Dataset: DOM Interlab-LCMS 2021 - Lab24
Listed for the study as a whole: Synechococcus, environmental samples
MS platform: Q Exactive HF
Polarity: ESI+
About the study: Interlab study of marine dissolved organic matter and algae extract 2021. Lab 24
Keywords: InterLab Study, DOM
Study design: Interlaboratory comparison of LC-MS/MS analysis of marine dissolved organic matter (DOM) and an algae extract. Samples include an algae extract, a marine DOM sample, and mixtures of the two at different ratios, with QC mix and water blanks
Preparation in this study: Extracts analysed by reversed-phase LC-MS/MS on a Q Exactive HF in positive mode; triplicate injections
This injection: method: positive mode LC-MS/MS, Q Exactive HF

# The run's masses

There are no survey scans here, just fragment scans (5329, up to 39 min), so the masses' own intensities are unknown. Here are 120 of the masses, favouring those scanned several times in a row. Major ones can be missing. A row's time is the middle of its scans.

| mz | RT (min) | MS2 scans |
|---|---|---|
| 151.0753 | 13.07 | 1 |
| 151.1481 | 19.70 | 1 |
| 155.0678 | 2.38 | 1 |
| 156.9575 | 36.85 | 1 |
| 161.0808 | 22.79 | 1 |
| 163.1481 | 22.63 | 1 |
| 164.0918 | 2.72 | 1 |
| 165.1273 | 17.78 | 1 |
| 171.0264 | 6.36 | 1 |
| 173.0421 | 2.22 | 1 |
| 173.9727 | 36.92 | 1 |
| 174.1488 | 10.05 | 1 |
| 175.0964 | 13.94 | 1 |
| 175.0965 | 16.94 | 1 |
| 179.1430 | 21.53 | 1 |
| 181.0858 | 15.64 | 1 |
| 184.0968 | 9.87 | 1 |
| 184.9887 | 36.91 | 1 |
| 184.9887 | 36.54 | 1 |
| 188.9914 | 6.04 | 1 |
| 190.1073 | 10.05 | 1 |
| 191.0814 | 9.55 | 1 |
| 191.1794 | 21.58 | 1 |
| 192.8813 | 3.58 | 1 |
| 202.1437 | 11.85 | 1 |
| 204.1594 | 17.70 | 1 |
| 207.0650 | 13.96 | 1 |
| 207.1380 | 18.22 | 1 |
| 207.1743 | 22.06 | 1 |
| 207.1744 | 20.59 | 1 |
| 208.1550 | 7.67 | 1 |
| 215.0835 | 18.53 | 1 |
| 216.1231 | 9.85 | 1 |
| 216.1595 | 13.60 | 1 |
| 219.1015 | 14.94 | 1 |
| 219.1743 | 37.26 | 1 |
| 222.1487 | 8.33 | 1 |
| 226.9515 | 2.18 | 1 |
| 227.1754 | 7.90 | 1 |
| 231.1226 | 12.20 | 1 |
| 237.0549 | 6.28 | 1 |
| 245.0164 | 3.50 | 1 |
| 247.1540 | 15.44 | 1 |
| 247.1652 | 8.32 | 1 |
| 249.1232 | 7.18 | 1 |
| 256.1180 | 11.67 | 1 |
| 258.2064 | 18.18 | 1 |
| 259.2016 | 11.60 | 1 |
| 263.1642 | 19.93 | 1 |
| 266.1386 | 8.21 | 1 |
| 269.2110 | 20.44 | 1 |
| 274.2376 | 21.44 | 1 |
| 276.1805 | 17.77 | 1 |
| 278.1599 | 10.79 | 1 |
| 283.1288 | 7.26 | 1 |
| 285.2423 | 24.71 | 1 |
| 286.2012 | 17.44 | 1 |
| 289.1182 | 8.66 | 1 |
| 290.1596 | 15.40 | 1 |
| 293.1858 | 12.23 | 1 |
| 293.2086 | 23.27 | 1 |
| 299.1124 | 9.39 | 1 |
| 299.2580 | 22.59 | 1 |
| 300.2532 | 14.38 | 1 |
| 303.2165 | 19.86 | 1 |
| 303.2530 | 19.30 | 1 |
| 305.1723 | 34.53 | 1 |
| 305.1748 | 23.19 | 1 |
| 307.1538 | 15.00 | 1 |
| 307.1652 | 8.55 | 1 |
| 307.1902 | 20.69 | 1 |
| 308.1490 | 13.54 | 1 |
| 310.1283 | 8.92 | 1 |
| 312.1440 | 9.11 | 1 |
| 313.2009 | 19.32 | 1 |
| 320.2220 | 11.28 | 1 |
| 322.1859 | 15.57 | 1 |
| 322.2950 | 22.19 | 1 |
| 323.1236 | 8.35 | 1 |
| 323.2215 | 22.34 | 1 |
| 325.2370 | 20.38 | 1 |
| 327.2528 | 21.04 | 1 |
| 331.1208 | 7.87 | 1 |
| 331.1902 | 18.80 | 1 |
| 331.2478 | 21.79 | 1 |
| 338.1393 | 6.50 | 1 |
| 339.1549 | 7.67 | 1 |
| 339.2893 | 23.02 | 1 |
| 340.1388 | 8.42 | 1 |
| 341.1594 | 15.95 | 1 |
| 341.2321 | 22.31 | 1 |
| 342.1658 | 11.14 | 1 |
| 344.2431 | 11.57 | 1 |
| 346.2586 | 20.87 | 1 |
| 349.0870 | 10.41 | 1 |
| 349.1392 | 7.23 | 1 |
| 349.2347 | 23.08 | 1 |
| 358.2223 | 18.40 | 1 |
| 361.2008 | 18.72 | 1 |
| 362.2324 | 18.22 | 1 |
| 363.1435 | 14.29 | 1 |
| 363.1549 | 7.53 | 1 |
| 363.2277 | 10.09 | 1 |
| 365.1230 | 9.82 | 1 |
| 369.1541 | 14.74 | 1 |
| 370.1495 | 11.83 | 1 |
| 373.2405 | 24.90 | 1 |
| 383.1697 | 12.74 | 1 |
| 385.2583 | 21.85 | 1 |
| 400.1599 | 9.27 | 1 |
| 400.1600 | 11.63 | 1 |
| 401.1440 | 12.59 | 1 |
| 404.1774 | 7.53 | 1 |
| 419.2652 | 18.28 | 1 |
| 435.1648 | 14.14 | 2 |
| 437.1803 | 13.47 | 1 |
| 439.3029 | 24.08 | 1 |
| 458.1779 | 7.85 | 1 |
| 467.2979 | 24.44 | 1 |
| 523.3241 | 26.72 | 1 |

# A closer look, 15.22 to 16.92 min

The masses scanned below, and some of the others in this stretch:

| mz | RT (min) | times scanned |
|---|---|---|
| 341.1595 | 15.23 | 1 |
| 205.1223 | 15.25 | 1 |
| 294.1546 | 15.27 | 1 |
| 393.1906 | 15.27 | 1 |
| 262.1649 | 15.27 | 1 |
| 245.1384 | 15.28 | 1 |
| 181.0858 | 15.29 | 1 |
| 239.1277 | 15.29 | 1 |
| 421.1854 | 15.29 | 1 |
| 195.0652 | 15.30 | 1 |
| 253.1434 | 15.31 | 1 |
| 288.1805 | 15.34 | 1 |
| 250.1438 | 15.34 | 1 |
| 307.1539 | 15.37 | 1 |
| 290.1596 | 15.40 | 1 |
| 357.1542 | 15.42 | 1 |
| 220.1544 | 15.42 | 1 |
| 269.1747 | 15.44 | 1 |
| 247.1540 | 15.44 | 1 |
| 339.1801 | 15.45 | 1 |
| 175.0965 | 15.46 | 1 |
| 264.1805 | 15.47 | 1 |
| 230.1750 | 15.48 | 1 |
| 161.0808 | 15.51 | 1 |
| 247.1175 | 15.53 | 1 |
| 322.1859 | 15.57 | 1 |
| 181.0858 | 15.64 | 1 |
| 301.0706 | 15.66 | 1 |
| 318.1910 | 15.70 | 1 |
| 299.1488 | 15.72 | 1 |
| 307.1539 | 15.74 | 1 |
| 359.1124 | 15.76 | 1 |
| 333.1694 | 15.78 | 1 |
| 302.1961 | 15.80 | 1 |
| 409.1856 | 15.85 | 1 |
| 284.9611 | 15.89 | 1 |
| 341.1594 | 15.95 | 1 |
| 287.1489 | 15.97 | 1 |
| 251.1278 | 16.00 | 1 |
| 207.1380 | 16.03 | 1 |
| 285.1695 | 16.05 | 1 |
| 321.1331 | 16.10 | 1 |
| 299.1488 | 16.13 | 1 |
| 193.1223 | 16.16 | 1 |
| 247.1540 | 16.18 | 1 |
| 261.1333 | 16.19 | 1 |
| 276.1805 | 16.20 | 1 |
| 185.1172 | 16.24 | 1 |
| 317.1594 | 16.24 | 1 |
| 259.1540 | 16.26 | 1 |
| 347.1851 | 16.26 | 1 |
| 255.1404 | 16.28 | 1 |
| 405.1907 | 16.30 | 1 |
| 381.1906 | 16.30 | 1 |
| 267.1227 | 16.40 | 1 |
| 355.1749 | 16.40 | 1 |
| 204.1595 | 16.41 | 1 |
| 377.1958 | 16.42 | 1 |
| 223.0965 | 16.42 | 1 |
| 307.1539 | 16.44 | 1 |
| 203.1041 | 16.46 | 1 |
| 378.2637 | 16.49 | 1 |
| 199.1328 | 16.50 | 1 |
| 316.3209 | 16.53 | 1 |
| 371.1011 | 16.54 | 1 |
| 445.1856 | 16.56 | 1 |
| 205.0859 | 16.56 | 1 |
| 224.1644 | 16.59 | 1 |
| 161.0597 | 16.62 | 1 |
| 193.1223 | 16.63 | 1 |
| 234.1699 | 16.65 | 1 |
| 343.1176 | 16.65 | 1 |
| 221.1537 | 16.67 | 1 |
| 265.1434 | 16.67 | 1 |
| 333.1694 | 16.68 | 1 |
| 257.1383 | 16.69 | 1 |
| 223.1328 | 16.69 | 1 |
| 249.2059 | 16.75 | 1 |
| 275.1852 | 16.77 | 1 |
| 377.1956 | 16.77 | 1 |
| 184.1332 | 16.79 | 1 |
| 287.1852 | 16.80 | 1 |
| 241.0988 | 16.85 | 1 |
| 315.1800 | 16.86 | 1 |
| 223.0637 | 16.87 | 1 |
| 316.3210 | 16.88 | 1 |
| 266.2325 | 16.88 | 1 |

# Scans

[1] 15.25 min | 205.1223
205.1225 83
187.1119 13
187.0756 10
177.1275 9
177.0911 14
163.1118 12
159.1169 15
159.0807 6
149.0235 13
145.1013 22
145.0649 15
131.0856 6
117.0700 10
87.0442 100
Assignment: Ion formula C13H17O2+; adduct and structure open. Estimated probability 0.99.
Assigned peaks: 205.1225 = C13H17O2+ precursor; 187.1119 = C13H15O+ loss of H2O; 177.1275 = C12H17O+ loss of CO; 177.0911 = C11H13O2+ loss of C2H4; 163.1118 = C11H15O+ loss of C2H2O; 159.1169 = C12H15+ loss of CH2O2; 159.0807 = C11H11O+ loss of C2H6O; 145.1013 = C11H13+ loss of C2H4O2; 145.0649 = C10H9O+ loss of C3H8O; 131.0856 = C10H11+ loss of C3H6O2; 117.0700 = C9H9+ loss of C4H8O2; 87.0442 = C4H7O2+ loss of C9H10

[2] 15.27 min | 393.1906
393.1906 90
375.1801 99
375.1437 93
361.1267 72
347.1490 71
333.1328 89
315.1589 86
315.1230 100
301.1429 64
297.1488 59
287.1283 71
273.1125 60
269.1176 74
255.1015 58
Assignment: Ion formula C21H29O7+; adduct and structure open. Estimated probability 0.98.
Assigned peaks: 393.1906 = C21H29O7+ precursor; 375.1801 = C21H27O6+ loss of H2O; 347.1490 = C19H23O6+ loss of C2H6O; 333.1328 = C18H21O6+ loss of C3H8O; 315.1589 = C19H23O4+ loss of C2H6O3; 315.1230 = C18H19O5+; 301.1429 = C18H21O4+ loss of C3H8O3; 297.1488 = C19H21O3+; 287.1283 = C17H19O4+ loss of C4H10O3; 273.1125 = C16H17O4+ loss of C5H12O3

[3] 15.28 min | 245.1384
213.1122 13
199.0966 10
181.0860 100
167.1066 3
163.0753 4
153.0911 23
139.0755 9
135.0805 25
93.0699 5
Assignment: C12H21O5+; most likely C12H20O5 as [M+H]+. No structure assigned. Estimated probability 0.98.
Assigned peaks: 213.1122 = C11H17O4+ loss of CH4O; 199.0966 = C10H15O4+ loss of C2H6O; 181.0860 = C10H13O3+; 163.0753 = C10H11O2+; 153.0911 = C9H13O2+ loss of C3H8O3; 139.0755 = C8H11O2+ loss of C4H10O3; 135.0805 = C9H11O+; 93.0699 = C7H9+ loss of C5H12O5

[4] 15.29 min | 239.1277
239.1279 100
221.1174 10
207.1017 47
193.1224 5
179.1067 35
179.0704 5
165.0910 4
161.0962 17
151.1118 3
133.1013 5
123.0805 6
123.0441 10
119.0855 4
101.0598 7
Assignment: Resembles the [M+H]+ spectrum of Methyl jasmonate (CCC=CCC1C(=O)CCC1CC(=O)OC, m/z 225.1485); the precursor differs by +O -H2. 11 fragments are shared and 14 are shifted. That gives C13H18O4 ([M+H]+). The formula is firmer than the structure.
Assigned peaks: 239.1279 = C13H19O4+ precursor; 221.1174 = C13H17O3+ loss of H2O; 207.1017 = C12H15O3+ loss of CH4O; 193.1224 = C12H17O2+ loss of CH2O2; 179.1067 = C11H15O2+ loss of C2H4O2; 179.0704 = C10H11O3+ loss of C3H8O; 165.0910 = C10H13O2+ loss of C3H6O2; 161.0962 = C11H13O+ loss of C2H6O3; 151.1118 = C10H15O+ loss of C3H4O3; 133.1013 = C10H13+ loss of C3H6O4; 123.0805 = C8H11O+ loss of C5H8O3; 123.0441 = C7H7O2+ loss of C6H12O2; 119.0855 = C9H11+ loss of C4H8O4

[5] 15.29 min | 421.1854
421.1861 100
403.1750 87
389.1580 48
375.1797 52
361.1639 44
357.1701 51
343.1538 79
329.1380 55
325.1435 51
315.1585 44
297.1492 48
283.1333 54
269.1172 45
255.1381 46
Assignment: C22H29O8+; most likely C22H28O8 as [M+H]+. No structure assigned. Estimated probability 0.89.
Assigned peaks: 421.1861 = C22H29O8+ precursor; 403.1750 = C22H27O7+ loss of H2O; 375.1797 = C21H27O6+ loss of CH2O2; 361.1639 = C20H25O6+ loss of C2H4O2; 357.1701 = C21H25O5+ loss of CH2O2 + H2O; 343.1538 = C20H23O5+ loss of C2H6O3; 329.1380 = C19H21O5+ loss of C3H8O3; 325.1435 = C20H21O4+; 315.1585 = C19H23O4+ loss of C3H6O4; 297.1492 = C19H21O3+ loss of C3H8O5; 283.1333 = C18H19O3+ loss of C4H10O5; 269.1172 = C17H17O3+ loss of C5H12O5; 255.1381 = C17H19O2+ loss of C5H10O6

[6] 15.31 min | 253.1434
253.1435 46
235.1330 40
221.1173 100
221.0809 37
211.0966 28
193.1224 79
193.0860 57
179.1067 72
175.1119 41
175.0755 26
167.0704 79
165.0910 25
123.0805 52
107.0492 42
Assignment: Ion formula C14H21O4+; adduct and structure open. Estimated probability 1.00.
Assigned peaks: 253.1435 = C14H21O4+ precursor; 235.1330 = C14H19O3+ loss of H2O; 221.1173 = C13H17O3+ loss of CH4O; 211.0966 = C11H15O4+ loss of C3H6; 193.1224 = C12H17O2+ loss of C2H4O2; 193.0860 = C11H13O3+ loss of C3H8O; 179.1067 = C11H15O2+ loss of C3H6O2; 175.1119 = C12H15O+ loss of C2H6O3; 175.0755 = C11H11O2+; 167.0704 = C9H11O3+ loss of C5H10O; 165.0910 = C10H13O2+ loss of C4H8O2; 123.0805 = C8H11O+ loss of C6H10O3; 107.0492 = C7H7O+ loss of C7H14O3

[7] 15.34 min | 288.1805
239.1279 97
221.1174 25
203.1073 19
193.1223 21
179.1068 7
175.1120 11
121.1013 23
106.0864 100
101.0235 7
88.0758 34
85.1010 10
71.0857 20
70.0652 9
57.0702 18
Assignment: Tentative composition C14H26NO5+. This ion alone may not settle the call. Estimated probability 0.65.
Assigned peaks: 239.1279 = C13H19O4+; 221.1174 = C13H17O3+; 203.1073 = C13H15O2+; 193.1223 = C12H17O2+; 179.1068 = C11H15O2+; 175.1120 = C12H15O+; 121.1013 = C9H13+ loss of C5H13NO5; 101.0235 = C4H5O3+ loss of C10H21NO2; 85.1010 = C6H13+; 71.0857 = C5H11+; 57.0702 = C4H9+

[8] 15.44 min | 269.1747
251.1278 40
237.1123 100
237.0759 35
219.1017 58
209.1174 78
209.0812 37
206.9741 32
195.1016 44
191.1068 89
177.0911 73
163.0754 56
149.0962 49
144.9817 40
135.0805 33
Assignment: C15H25O4+; most likely C15H24O4 as [M+H]+. No structure assigned. Estimated probability 0.84.
Assigned peaks: 209.1174 = C12H17O3+ loss of C3H8O; 195.1016 = C11H15O3+ loss of C4H10O; 191.1068 = C12H15O2+; 149.0962 = C10H13O+ loss of C5H12O3; 135.0805 = C9H11O+ loss of C6H14O3

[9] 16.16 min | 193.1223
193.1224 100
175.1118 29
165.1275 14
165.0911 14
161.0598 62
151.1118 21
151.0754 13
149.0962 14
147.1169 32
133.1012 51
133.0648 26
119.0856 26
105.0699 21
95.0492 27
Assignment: Ion formula C12H17O2+; adduct and structure open. Estimated probability 1.00.
Assigned peaks: 193.1224 = C12H17O2+ precursor; 175.1118 = C12H15O+ loss of H2O; 165.1275 = C11H17O+ loss of CO; 165.0911 = C10H13O2+ loss of C2H4; 151.1118 = C10H15O+ loss of C2H2O; 151.0754 = C9H11O2+ loss of C3H6; 149.0962 = C10H13O+ loss of C2H4O; 147.1169 = C11H15+ loss of CH2O2; 133.1012 = C10H13+ loss of C2H4O2; 133.0648 = C9H9O+ loss of C3H8O; 119.0856 = C9H11+ loss of C3H6O2; 105.0699 = C8H9+ loss of C4H8O2; 95.0492 = C6H7O+ loss of C6H10O

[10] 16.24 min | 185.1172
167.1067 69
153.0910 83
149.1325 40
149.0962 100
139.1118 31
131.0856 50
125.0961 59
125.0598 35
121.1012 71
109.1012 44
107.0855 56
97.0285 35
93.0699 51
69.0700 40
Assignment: C10H17O3+; most likely C10H16O3 as [M+H]+. No structure assigned. Estimated probability 0.91.
Assigned peaks: 167.1067 = C10H15O2+ loss of H2O; 153.0910 = C9H13O2+ loss of CH4O; 149.0962 = C10H13O+ loss of 2 H2O; 139.1118 = C9H15O+ loss of CH2O2; 131.0856 = C10H11+ loss of 3 H2O; 125.0961 = C8H13O+ loss of C2H4O2; 125.0598 = C7H9O2+ loss of C3H8O; 121.1012 = C9H13+ loss of CH2O2 + H2O; 109.1012 = C8H13+ loss of C2H4O3; 107.0855 = C8H11+ loss of C2H6O3; 97.0285 = C5H5O2+ loss of C5H12O; 93.0699 = C7H9+ loss of C3H8O3; 69.0700 = C5H9+ loss of C5H8O3

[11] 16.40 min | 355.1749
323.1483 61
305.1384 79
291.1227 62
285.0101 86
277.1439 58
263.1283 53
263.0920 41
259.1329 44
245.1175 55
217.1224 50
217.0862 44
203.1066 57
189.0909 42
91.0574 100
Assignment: C18H27O7+; most likely C18H26O7 as [M+H]+. No structure assigned. Estimated probability 0.77.
Assigned peaks: 323.1483 = C17H23O6+ loss of CH4O; 305.1384 = C17H21O5+; 291.1227 = C16H19O5+; 277.1439 = C16H21O4+ loss of C2H6O3; 263.1283 = C15H19O4+ loss of C3H8O3; 259.1329 = C16H19O3+; 245.1175 = C15H17O3+; 217.1224 = C14H17O2+ loss of C4H10O5; 203.1066 = C13H15O2+ loss of C5H12O5; 189.0909 = C12H13O2+ loss of C6H14O5

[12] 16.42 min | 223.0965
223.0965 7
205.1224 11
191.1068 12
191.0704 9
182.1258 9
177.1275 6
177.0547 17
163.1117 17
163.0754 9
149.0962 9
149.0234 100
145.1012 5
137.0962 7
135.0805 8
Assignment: [M+H]+ of C12H14O4; a weak lead is Diethyl phthalate, CCOC(=O)c1ccccc1C(=O)OCC or something close to it. Estimated probability 0.59.
Possible structures for C12H14O4 [M+H]+ (probability): 0.23 Diethyl phthalate, CCOC(=O)c1ccccc1C(=O)OCC; 0.77 none of these
Assigned peaks: 223.0965 = C12H15O4+ precursor; 191.0704 = C11H11O3+ loss of CH4O; 177.0547 = C10H9O3+ loss of C2H6O; 163.0754 = C10H11O2+ loss of C2H4O2; 149.0962 = C10H13O+ loss of C2H2O3; 149.0234 = C8H5O3+ loss of C4H10O; 145.1012 = C11H13+ loss of CH2O4; 137.0962 = C9H13O+ loss of C3H2O3; 135.0805 = C9H11O+ loss of C3H4O3

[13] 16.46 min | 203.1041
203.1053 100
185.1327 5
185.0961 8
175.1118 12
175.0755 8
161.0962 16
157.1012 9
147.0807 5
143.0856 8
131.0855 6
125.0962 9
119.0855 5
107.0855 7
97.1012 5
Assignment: [M+Na]+ of C11H16O2, probably Dihydroactinidiolide, CC1(C)CCCC2(C)OC(=O)C=C12. This ion alone may not settle the call. Estimated probability 0.78.
Assigned peaks: 203.1053 = C11H16NaO2+ precursor; 161.0962 = C11H13O+; 147.0807 = C10H11O+; 143.0856 = C11H11+; 131.0855 = C10H11+; 125.0962 = C8H13O+ loss of C3H3NaO; 119.0855 = C9H11+ loss of C2H5NaO2; 107.0855 = C8H11+ loss of C3H5NaO2; 97.1012 = C7H13+ loss of C4H3NaO2

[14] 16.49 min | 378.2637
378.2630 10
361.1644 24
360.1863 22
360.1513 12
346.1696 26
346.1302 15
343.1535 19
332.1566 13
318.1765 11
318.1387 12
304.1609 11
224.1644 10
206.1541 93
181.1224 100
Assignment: Tentative composition C22H36NO4+. Estimated probability 0.89.
Assigned peaks: 378.2630 = C22H36NO4+ precursor; 224.1644 = C13H22NO2+ loss of C9H14O2; 206.1541 = C13H20NO+ loss of C9H16O3; 181.1224 = C11H17O2+ loss of C11H19NO2

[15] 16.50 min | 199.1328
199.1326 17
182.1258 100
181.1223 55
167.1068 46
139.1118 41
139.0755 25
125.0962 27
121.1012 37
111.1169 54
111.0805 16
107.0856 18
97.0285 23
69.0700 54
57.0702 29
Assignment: C11H19O3+; most likely C11H18O3 as [M+H]+. No structure assigned. Estimated probability 0.88.
Assigned peaks: 199.1326 = C11H19O3+ precursor; 181.1223 = C11H17O2+ loss of H2O; 167.1068 = C10H15O2+ loss of CH4O; 139.1118 = C9H15O+ loss of C2H4O2; 139.0755 = C8H11O2+ loss of C3H8O; 125.0962 = C8H13O+ loss of C3H6O2; 121.1012 = C9H13+ loss of C2H6O3; 111.1169 = C8H15+ loss of C3H4O3; 111.0805 = C7H11O+ loss of C4H8O2; 107.0856 = C8H11+ loss of C3H8O3; 97.0285 = C5H5O2+ loss of C6H14O; 69.0700 = C5H9+ loss of C6H10O3; 57.0702 = C4H9+ loss of C7H10O3

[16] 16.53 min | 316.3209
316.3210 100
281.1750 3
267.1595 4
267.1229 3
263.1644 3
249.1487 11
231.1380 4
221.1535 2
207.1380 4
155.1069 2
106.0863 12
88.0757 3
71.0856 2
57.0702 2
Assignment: Tentative composition C19H42NO2+. This scan alone may not settle the call.

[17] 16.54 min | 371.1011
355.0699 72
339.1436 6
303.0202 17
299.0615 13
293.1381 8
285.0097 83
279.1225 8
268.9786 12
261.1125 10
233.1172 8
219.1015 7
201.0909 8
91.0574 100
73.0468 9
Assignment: Reads as siloxane background ion. Estimated probability 0.51.

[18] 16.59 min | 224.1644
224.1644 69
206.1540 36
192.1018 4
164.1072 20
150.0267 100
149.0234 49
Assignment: Tentative composition C13H22NO2+. This ion alone may not settle the call. Some main peaks are unassigned, so the spectrum may be mixed.

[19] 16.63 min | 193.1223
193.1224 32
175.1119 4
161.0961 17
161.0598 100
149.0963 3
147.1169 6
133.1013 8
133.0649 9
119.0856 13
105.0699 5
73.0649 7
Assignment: Ion formula C12H17O2+; adduct and structure open. This ion alone may not settle the call. Some main peaks are unassigned, so the spectrum may be mixed.

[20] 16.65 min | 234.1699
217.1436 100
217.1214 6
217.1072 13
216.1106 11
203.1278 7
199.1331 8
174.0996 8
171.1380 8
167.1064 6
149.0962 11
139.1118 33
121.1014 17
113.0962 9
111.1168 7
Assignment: [M+NH4]+ of C11H20O4; a weak lead is 10-Methoxy-10-oxodecanoic acid, COC(=O)CCCCCCCCC(=O)O or something close to it. Estimated probability 0.66.
Possible structures for C11H20O4 [M+NH4]+ (probability): 0.17 10-Methoxy-10-oxodecanoic acid, COC(=O)CCCCCCCCC(=O)O; 0.12 Undecanedioic acid, O=C(O)CCCCCCCCCC(=O)O; 0.71 none of these
Assigned peaks: 217.1436 = C11H21O4+ loss of NH3; 203.1278 = C10H19O4+ loss of CH5N; 199.1331 = C11H19O3+ loss of H2O + NH3; 171.1380 = C10H19O2+ loss of CH5NO2; 167.1064 = C10H15O2+; 149.0962 = C10H13O+; 139.1118 = C9H15O+; 121.1014 = C9H13+; 113.0962 = C7H13O+ loss of C4H11NO3; 111.1168 = C8H15+ loss of C3H9NO4

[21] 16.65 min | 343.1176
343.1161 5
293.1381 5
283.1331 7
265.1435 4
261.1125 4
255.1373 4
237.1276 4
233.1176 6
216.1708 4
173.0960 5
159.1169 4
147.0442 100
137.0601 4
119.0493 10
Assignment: C19H19O6+; most likely C19H18O6 as [M+H]+. No structure assigned. Estimated probability 0.86.
Assigned peaks: 343.1161 = C19H19O6+ precursor; 255.1373 = C17H19O2+ loss of C2O4; 237.1276 = C17H17O+ loss of C2H2O5; 173.0960 = C12H13O+ loss of C7H6O5; 147.0442 = C9H7O2+ loss of C10H12O4; 137.0601 = C8H9O2+; 119.0493 = C8H7O+

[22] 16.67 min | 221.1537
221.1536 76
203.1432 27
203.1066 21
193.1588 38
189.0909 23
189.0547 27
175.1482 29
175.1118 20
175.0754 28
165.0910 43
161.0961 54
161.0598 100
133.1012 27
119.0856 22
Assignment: Ion formula C14H21O2+; adduct and structure open. Estimated probability 1.00.
Assigned peaks: 221.1536 = C14H21O2+ precursor; 203.1432 = C14H19O+ loss of H2O; 193.1588 = C13H21O+ loss of CO; 175.1482 = C13H19+ loss of CH2O2; 175.1118 = C12H15O+ loss of C2H6O; 165.0910 = C10H13O2+ loss of C4H8; 161.0961 = C11H13O+ loss of C3H8O; 133.1012 = C10H13+ loss of C4H8O2; 119.0856 = C9H11+ loss of C5H10O2

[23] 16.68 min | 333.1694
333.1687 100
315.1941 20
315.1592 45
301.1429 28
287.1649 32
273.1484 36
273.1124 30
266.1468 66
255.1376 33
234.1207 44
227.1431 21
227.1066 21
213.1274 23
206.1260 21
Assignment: Ion formula C19H25O5+; adduct and structure open. Estimated probability 1.00.
Assigned peaks: 333.1687 = C19H25O5+ precursor; 315.1592 = C19H23O4+ loss of H2O; 301.1429 = C18H21O4+ loss of CH4O; 287.1649 = C18H23O3+ loss of CH2O2; 273.1484 = C17H21O3+ loss of C2H4O2; 273.1124 = C16H17O4+ loss of C3H8O; 255.1376 = C17H19O2+ loss of C2H6O3; 227.1431 = C16H19O+ loss of C3H6O4; 227.1066 = C15H15O2+ loss of C4H10O3; 213.1274 = C15H17O+ loss of C4H8O4

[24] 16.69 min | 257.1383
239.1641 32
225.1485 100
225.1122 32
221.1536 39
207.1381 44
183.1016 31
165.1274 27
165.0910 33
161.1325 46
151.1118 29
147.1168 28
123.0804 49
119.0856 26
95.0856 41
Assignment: Tentative composition C13H21O5+. Estimated probability 0.84.
Assigned peaks: 225.1122 = C12H17O4+ loss of CH4O; 183.1016 = C10H15O3+ loss of C3H6O2; 165.1274 = C11H17O+ loss of C2H4O4; 165.0910 = C10H13O2+ loss of C3H8O3; 161.1325 = C12H17+ loss of CH4O5; 151.1118 = C10H15O+ loss of C3H6O4; 147.1168 = C11H15+ loss of C2H6O5; 123.0804 = C8H11O+ loss of C5H10O4; 119.0856 = C9H11+ loss of C4H10O5; 95.0856 = C7H11+ loss of C6H10O5

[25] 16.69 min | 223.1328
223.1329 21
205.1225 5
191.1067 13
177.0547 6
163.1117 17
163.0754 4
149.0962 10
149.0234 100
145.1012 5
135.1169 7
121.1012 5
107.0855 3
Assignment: C13H19O3+; most likely C13H18O3 as [M+H]+. No structure assigned. Some main peaks are unassigned, so the spectrum may be mixed.

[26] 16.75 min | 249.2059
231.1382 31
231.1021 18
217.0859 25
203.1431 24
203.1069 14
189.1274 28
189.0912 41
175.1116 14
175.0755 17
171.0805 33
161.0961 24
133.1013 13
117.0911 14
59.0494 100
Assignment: C13H29O4+; most likely C13H28O4 as [M+H]+. No structure assigned.

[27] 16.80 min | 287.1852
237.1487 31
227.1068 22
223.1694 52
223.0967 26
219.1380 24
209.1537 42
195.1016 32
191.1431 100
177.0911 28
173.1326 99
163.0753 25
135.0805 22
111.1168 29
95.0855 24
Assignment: C15H27O5+; most likely C15H26O5 as [M+H]+. No structure assigned. Estimated probability 0.87.
Assigned peaks: 237.1487 = C14H21O3+; 223.1694 = C14H23O2+ loss of CH2O2 + H2O; 219.1380 = C14H19O2+; 209.1537 = C13H21O2+ loss of C2H6O3; 191.1431 = C13H19O+; 173.1326 = C13H17+; 135.0805 = C9H11O+; 111.1168 = C8H15+ loss of C7H12O5; 95.0855 = C7H11+ loss of C8H16O5

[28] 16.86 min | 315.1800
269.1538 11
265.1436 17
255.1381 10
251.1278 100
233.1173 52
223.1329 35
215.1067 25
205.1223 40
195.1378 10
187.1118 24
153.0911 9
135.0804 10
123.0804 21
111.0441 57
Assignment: C16H27O6+; most likely C16H26O6 as [M+H]+. No structure assigned. Estimated probability 0.88.
Assigned peaks: 265.1436 = C15H21O4+; 251.1278 = C14H19O4+; 233.1173 = C14H17O3+; 223.1329 = C13H19O3+ loss of C3H8O3; 215.1067 = C14H15O2+; 205.1223 = C13H17O2+; 195.1378 = C12H19O2+ loss of C4H8O4; 187.1118 = C13H15O+; 153.0911 = C9H13O2+ loss of C7H14O4; 135.0804 = C9H11O+ loss of C7H16O5; 123.0804 = C8H11O+ loss of C8H16O5; 111.0441 = C6H7O2+

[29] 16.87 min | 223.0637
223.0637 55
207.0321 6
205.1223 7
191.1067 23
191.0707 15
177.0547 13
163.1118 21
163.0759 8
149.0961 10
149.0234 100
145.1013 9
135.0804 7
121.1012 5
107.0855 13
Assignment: By mass alone: 135.0804 C9H11O+, 107.0855 C8H11+. No formula scored well. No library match.

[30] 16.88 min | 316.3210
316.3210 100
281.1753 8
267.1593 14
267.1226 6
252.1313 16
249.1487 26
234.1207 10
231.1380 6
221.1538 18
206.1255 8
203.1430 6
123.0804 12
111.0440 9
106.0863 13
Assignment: By mass alone: 111.0440 C6H7O2+, 106.0863 C4H12NO2+. No formula scored well. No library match.

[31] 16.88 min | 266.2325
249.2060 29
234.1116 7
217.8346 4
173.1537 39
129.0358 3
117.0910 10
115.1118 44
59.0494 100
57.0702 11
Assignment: [M+NH4]+ of C13H28O4; a weak lead is Tri(propylene glycol) butyl ether, CCCCOCC(C)OCC(C)OCC(C)O or something close to it. Estimated probability 0.55.
Possible structures for C13H28O4 [M+NH4]+ (probability): 0.37 Tri(propylene glycol) butyl ether, CCCCOCC(C)OCC(C)OCC(C)O; 0.14 3-[3-(3-butoxypropoxy)propoxy]propan-1-ol, CCCCOCCCOCCCOCCCO; 0.49 none of these
Assigned peaks: 249.2060 = C13H29O4+ loss of NH3; 173.1537 = C10H21O2+; 117.0910 = C6H13O2+; 115.1118 = C7H15O+; 59.0494 = C3H7O+; 57.0702 = C4H9+

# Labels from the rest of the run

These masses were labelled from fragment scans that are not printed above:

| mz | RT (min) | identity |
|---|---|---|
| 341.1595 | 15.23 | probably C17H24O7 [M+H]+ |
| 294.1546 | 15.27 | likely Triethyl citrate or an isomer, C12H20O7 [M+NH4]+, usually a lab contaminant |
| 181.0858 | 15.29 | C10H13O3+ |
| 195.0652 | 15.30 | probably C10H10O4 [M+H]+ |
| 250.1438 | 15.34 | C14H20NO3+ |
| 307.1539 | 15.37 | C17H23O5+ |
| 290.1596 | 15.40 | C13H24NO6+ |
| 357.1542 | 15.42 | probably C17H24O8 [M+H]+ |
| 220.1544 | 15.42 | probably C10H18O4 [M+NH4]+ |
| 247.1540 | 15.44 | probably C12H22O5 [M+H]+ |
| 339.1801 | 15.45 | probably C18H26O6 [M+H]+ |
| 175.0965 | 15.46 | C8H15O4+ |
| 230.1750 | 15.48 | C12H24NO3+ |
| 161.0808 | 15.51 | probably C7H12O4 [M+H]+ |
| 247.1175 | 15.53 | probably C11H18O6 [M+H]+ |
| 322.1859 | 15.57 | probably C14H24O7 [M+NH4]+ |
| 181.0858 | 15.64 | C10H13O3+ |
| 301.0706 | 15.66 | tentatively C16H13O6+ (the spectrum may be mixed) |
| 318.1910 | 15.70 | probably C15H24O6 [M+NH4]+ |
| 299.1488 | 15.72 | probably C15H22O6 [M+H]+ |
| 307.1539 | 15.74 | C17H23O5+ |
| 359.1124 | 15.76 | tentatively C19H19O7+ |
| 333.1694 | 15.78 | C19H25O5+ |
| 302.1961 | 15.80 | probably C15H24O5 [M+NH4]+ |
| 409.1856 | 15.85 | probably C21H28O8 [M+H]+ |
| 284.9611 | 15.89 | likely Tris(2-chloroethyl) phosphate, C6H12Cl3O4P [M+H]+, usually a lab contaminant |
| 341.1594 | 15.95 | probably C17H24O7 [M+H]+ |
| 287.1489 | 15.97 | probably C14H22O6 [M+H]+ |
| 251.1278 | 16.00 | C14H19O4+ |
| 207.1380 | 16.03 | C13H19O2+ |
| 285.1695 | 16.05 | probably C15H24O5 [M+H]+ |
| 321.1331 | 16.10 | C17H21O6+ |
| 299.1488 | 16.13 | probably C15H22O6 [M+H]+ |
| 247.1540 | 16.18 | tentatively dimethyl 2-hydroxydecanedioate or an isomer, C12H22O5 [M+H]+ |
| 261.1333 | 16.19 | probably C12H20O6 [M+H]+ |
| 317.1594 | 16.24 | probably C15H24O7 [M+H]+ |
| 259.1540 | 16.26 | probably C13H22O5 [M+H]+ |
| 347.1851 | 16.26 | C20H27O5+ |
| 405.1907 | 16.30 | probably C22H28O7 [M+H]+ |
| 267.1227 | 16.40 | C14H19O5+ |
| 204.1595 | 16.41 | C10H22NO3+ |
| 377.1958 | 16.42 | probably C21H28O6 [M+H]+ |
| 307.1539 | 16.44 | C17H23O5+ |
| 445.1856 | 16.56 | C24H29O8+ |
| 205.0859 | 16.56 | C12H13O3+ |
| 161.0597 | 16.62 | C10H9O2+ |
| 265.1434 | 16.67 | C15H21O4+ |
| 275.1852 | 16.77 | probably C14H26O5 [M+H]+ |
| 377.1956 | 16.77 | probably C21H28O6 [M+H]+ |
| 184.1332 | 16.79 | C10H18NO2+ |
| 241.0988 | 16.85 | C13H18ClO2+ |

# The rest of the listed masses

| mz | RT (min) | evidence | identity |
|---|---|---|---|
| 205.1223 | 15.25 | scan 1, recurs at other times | C13H17O2+ (perhaps background, or a peak's tail) |
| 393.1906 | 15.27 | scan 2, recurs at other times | C21H29O7+ (perhaps background, or a peak's tail) |
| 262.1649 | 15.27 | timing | probably [M+NH4]+ of the molecule that gives 245.1384 (C12H20O5) |
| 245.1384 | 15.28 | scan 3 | probably C12H20O5 [M+H]+ |
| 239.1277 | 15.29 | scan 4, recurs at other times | probably C13H18O4 [M+H]+ (perhaps background, or a peak's tail) |
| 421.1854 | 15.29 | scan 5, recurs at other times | probably C22H28O8 [M+H]+ (perhaps background, or a peak's tail) |
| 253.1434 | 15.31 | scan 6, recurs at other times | C14H21O4+ (perhaps background, or a peak's tail) |
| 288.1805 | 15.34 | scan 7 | tentatively C14H26NO5+ |
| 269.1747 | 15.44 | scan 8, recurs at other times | probably C15H24O4 [M+H]+ (perhaps background, or a peak's tail) |
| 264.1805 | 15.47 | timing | probably [M+NH4]+ of the molecule that gives 247.1540 (C12H22O5) |
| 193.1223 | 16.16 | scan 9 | C12H17O2+ |
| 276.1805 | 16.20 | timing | probably [M+NH4]+ of the molecule that gives 259.1540 (C13H22O5) |
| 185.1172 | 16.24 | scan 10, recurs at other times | probably C10H16O3 [M+H]+ (perhaps background, or a peak's tail) |
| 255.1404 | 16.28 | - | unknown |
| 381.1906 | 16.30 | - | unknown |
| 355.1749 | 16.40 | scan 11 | probably C18H26O7 [M+H]+ |
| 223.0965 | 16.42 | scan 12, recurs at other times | tentatively Diethyl phthalate or an isomer, C12H14O4 [M+H]+, usually a lab contaminant (perhaps background, or a peak's tail) |
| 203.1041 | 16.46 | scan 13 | likely Dihydroactinidiolide, C11H16O2 [M+Na]+ |
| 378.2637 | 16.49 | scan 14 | tentatively C22H36NO4+ |
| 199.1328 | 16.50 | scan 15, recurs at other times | probably C11H18O3 [M+H]+ (perhaps background, or a peak's tail) |
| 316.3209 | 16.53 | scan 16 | tentatively C19H42NO2+ |
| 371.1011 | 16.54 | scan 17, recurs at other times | probably a siloxane background ion (perhaps background, or a peak's tail) |
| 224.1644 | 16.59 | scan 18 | tentatively C13H22NO2+ (the spectrum may be mixed) |
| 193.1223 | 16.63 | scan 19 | probably C12H17O2+ (the spectrum may be mixed) |
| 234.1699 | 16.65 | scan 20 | tentatively 10-Methoxy-10-oxodecanoic acid or an isomer, C11H20O4 [M+NH4]+, usually a lab contaminant |
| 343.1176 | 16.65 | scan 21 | probably C19H18O6 [M+H]+ |
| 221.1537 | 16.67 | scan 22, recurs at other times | C14H21O2+ (perhaps background, or a peak's tail) |
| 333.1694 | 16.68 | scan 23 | C19H25O5+ |
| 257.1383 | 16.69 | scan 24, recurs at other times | tentatively C13H21O5+ (perhaps background, or a peak's tail) |
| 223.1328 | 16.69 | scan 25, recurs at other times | probably C13H18O3 [M+H]+ (the spectrum may be mixed) (perhaps background, or a peak's tail) |
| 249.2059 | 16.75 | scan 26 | probably C13H28O4 [M+H]+ |
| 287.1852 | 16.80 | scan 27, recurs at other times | probably C15H26O5 [M+H]+ (perhaps background, or a peak's tail) |
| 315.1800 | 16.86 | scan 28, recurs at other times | probably C16H26O6 [M+H]+ (perhaps background, or a peak's tail) |
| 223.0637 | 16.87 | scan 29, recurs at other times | unknown (perhaps background, or a peak's tail) |
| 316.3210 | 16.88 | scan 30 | unknown |
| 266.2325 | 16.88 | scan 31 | tentatively Tri(propylene glycol) butyl ether or an isomer, C13H28O4 [M+NH4]+, usually a lab contaminant |

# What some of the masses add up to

- At 15.28 min, 2 masses probably come from one molecule, C12H20O5: 245.1384 [M+H]+ and 262.1649 [M+NH4]+.
- At 15.44 min, 2 masses probably come from one molecule, C12H22O5: 247.1540 [M+H]+ and 264.1805 [M+NH4]+.
- At 16.26 min, 2 masses probably come from one molecule, C13H22O5: 259.1540 [M+H]+ and 276.1805 [M+NH4]+.